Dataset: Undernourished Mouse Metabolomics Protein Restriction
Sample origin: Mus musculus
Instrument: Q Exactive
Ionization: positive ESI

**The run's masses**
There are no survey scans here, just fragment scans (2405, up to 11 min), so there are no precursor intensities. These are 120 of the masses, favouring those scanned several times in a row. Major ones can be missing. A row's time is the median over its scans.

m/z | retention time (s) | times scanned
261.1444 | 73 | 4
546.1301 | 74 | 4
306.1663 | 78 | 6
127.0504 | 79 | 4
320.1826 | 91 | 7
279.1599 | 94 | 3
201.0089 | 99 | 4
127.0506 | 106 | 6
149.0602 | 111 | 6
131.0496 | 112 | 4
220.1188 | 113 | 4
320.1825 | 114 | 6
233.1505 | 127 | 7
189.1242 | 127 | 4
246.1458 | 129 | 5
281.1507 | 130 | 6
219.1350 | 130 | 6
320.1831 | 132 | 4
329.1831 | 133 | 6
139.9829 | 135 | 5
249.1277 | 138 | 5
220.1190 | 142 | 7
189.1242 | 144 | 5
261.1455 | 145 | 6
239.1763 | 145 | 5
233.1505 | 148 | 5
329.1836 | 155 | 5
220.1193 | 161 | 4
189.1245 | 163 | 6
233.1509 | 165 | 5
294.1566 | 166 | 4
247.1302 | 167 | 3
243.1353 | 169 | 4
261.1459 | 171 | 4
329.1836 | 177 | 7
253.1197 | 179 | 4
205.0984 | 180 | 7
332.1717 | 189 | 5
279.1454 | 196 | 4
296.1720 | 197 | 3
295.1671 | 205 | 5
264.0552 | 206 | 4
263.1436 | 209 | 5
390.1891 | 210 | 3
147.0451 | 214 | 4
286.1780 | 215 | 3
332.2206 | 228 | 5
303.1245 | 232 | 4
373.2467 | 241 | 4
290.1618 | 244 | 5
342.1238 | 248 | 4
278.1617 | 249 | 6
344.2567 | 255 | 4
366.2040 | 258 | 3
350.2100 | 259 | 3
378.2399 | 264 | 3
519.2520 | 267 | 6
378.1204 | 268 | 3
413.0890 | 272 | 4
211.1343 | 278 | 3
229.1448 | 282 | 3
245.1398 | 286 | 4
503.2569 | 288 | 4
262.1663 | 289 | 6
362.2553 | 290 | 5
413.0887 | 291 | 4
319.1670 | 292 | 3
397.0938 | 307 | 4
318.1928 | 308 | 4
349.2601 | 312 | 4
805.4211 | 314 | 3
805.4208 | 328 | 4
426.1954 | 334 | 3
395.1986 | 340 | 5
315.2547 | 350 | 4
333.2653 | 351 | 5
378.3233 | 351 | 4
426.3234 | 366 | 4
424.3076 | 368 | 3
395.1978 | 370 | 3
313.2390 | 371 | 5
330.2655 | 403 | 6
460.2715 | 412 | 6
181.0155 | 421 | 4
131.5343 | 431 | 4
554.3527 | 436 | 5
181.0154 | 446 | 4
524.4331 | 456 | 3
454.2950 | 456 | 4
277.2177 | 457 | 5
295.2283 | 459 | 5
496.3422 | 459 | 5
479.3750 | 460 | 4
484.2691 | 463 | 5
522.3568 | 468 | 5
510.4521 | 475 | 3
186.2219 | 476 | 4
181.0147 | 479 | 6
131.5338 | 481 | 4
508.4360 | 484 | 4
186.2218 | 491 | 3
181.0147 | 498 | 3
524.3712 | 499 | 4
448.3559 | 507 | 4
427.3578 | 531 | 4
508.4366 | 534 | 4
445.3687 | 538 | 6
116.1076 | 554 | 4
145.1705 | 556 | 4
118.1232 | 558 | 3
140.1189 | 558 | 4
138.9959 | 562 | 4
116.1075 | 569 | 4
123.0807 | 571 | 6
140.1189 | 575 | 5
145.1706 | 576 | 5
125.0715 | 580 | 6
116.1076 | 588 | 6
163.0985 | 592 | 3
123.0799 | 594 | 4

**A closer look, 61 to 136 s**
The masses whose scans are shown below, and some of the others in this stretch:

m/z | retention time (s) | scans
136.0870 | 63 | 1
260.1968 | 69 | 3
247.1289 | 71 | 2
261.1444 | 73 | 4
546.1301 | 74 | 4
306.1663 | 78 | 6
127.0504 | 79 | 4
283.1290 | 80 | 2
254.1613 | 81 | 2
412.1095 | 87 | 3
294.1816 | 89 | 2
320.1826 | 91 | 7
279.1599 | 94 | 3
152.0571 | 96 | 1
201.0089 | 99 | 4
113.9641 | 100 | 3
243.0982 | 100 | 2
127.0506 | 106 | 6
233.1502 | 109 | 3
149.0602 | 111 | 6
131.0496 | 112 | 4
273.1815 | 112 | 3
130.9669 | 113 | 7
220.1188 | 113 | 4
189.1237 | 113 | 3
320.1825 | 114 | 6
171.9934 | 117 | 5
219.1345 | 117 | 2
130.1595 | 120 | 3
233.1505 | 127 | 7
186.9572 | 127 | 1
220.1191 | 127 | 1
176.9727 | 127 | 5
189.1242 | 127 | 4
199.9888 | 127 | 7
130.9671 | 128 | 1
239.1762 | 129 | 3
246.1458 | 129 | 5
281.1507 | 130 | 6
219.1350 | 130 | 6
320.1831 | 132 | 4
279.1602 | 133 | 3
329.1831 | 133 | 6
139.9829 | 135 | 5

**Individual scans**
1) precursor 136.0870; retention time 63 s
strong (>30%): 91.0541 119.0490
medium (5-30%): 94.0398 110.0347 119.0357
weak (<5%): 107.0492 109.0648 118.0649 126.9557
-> The ion is C7H10N3+. This scan alone may not settle the call.

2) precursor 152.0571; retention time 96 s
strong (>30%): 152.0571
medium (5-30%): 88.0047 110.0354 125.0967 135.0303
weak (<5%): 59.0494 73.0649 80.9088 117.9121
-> The ion is C5H6N5O+.

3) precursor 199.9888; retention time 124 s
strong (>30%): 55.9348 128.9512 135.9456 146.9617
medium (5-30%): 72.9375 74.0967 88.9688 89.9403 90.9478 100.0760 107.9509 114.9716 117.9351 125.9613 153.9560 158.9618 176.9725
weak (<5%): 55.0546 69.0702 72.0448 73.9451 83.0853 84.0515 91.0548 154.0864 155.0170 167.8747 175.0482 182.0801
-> Likely inorganic or metal-containing ion. Estimated probability 0.80.

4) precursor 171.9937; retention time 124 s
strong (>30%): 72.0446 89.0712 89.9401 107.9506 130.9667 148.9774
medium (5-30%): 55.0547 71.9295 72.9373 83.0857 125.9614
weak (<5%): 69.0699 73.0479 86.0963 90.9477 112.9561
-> Likely inorganic or metal-containing ion. Estimated probability 0.80.

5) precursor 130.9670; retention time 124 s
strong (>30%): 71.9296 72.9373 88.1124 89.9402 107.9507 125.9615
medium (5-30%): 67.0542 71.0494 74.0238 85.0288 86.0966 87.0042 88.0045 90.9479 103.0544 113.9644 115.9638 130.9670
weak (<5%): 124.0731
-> Likely inorganic or metal-containing ion. Estimated probability 0.80.

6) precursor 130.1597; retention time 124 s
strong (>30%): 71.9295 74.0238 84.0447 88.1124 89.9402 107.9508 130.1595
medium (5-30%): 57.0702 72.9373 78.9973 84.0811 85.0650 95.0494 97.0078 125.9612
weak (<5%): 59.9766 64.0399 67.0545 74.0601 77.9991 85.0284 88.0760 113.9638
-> The ion is C8H20N+. Some main peaks are unassigned, so the spectrum may be mixed.

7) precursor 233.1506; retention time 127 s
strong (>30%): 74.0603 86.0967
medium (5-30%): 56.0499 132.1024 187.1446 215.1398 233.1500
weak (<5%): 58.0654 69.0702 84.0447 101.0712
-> Ion C10H21N2O4+, likely [M+H]+ of C10H20N2O4; structure open. Estimated probability 0.99. Likely class: Carboxylic acids and derivatives.
Assigned peaks: m/z 233.1500 precursor; m/z 215.1398 C10H19N2O3+ (H2O lost); m/z 187.1446 C9H19N2O2+ (CH2O2 lost); m/z 132.1024 C6H14NO2+; m/z 101.0712 C4H9N2O+; m/z 86.0967 C5H12N+; m/z 74.0603 C3H8NO+; m/z 58.0654 C3H8N+; m/z 56.0499 C3H6N+

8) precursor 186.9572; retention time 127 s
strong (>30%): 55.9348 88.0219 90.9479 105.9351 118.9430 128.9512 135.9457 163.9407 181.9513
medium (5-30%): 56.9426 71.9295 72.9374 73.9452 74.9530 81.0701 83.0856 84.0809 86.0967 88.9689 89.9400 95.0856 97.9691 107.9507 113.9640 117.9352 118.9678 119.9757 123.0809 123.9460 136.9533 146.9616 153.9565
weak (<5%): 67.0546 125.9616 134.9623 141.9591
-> Likely inorganic or metal-containing ion. Estimated probability 0.80.

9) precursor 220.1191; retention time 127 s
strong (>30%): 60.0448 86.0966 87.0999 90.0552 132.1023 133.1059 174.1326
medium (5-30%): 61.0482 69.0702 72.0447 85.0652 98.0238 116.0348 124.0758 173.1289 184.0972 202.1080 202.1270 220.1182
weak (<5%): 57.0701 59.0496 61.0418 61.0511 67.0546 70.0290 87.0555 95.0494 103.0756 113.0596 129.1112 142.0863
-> [M+H]+ of C9H17NO5, probably pantothenic acid, CC(C)(CO)C(O)C(=O)NCCC(=O)O. Estimated probability 0.84.
Assigned peaks: m/z 220.1182 precursor; m/z 202.1080 C9H16NO4+ (H2O lost); m/z 184.0972 C9H14NO3+ (2 H2O lost); m/z 132.1023 C6H14NO2+ (C3H4O3 lost); m/z 124.0758 C7H10NO+; m/z 116.0348 C4H6NO3+ (*C(=O)NCCC(=O)O); m/z 103.0756 C5H11O2+ (*C(O)C(C)(C)CO); m/z 98.0238 C4H4NO2+; m/z 90.0552 C3H8NO2+; m/z 86.0966 C5H12N+; m/z 85.0652 C5H9O+; m/z 72.0447 C3H6NO+; m/z 70.0290 C3H4NO+; m/z 69.0702 C5H9+; m/z 60.0448 C2H6NO+
Structure candidates for C9H17NO5 [M+H]+, most likely first: 0.84 pantothenic acid, CC(C)(CO)C(O)C(=O)NCCC(=O)O; 0.16 none of these

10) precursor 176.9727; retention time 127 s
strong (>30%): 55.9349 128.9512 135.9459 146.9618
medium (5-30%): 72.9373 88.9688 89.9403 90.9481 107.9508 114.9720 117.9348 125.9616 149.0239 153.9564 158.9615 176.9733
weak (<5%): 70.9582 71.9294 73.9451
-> Likely inorganic or metal-containing ion. Estimated probability 0.80.

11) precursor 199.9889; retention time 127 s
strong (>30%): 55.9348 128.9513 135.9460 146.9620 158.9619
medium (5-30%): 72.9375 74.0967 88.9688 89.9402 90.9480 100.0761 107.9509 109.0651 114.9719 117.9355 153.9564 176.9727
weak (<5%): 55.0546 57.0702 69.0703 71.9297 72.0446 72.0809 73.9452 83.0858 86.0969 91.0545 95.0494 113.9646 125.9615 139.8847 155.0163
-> Likely inorganic or metal-containing ion. Estimated probability 0.80.

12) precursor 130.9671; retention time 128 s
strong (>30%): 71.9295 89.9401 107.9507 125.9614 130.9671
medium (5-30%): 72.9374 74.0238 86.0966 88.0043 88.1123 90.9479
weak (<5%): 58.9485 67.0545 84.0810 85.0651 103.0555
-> Likely inorganic or metal-containing ion. Estimated probability 0.80.

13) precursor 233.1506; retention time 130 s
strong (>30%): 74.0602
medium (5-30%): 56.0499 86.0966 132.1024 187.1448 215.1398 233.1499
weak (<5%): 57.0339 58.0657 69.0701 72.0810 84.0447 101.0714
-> Ion C10H21N2O4+, likely [M+H]+ of C10H20N2O4; structure open. Estimated probability 0.99.
Assigned peaks: m/z 233.1499 precursor; m/z 215.1398 C10H19N2O3+ (H2O lost); m/z 187.1448 C9H19N2O2+ (CH2O2 lost); m/z 132.1024 C6H14NO2+; m/z 86.0966 C5H12N+; m/z 74.0602 C3H8NO+; m/z 56.0499 C3H6N+

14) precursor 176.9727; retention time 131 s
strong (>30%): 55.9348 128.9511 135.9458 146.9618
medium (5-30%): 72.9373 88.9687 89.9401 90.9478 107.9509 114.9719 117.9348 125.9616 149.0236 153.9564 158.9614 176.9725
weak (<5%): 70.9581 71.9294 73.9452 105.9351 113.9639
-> Likely inorganic or metal-containing ion. Estimated probability 0.80.

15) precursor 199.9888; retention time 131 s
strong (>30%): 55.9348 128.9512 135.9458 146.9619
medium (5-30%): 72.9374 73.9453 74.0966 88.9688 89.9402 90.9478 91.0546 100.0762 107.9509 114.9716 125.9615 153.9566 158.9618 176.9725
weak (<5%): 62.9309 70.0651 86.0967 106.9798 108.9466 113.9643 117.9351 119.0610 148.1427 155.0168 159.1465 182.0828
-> Likely inorganic or metal-containing ion. Estimated probability 0.80.

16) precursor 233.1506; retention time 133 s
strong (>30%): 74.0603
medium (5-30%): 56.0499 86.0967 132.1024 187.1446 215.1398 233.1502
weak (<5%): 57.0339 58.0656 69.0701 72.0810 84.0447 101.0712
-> Ion C10H21N2O4+, likely [M+H]+ of C10H20N2O4; structure open. Estimated probability 0.99. Likely class: Carboxylic acids and derivatives.
Assigned peaks: m/z 233.1502 precursor; m/z 215.1398 C10H19N2O3+ (H2O lost); m/z 187.1446 C9H19N2O2+ (CH2O2 lost); m/z 132.1024 C6H14NO2+; m/z 86.0967 C5H12N+; m/z 74.0603 C3H8NO+; m/z 58.0656 C3H8N+; m/z 56.0499 C3H6N+

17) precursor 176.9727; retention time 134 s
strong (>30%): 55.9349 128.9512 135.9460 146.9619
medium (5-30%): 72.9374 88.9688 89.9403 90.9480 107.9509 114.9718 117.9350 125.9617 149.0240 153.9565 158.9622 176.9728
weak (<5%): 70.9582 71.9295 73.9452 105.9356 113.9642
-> Likely inorganic or metal-containing ion. Estimated probability 0.80.

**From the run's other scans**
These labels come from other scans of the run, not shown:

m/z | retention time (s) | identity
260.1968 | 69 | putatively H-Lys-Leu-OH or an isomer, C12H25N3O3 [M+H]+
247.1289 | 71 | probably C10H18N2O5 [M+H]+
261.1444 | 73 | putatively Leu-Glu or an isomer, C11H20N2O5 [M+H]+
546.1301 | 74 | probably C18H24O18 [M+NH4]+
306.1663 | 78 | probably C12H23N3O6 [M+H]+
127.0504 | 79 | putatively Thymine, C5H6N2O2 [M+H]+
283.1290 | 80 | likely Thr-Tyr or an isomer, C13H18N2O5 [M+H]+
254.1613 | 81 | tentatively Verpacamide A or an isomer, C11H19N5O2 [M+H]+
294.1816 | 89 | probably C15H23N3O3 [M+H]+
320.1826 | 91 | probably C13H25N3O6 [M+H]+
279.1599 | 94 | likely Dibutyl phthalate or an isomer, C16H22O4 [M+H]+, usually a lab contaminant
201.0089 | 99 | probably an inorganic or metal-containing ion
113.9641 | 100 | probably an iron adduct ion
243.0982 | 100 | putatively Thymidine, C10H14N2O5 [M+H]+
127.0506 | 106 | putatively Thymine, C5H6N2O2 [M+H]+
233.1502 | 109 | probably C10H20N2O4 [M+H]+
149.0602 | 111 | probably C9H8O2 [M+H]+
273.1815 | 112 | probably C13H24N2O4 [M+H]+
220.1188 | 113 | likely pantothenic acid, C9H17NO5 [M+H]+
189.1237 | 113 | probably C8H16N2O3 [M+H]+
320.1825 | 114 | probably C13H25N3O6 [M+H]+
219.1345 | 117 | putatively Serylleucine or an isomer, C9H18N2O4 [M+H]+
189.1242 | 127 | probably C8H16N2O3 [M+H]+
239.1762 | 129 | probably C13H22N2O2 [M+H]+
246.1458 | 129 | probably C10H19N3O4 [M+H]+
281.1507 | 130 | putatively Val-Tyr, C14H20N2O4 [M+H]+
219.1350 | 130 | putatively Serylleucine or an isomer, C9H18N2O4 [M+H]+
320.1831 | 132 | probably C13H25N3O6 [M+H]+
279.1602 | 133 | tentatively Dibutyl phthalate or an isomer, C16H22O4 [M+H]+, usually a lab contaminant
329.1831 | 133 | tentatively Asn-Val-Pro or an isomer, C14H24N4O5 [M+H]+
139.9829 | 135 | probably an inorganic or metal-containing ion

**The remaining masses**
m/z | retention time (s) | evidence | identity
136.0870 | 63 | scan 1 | probably C7H10N3+
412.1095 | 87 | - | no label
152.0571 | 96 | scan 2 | probably C5H6N5O+
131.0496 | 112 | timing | probably [M+H-H2O]+ of the molecule that gives 149.0602 (C9H8O2)
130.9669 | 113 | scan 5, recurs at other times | probably an inorganic or metal-containing ion (perhaps background, or a peak's tail)
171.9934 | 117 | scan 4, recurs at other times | probably an inorganic or metal-containing ion (perhaps background, or a peak's tail)
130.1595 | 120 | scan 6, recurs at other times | probably C8H20N+ (the spectrum may be mixed) (perhaps background, or a peak's tail)
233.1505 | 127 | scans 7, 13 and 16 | probably C10H20N2O4 [M+H]+
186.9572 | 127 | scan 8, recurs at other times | probably an inorganic or metal-containing ion (perhaps background, or a peak's tail)
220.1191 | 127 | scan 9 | likely pantothenic acid, C9H17NO5 [M+H]+
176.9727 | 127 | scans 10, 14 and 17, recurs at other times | probably an inorganic or metal-containing ion (perhaps background, or a peak's tail)
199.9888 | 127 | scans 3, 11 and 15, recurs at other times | probably an inorganic or metal-containing ion (perhaps background, or a peak's tail)
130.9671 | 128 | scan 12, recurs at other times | probably an inorganic or metal-containing ion (perhaps background, or a peak's tail)

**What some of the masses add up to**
- At 111 s, 2 masses probably come from one molecule, C9H8O2: 149.0602 [M+H]+ and 131.0496 [M+H-H2O]+.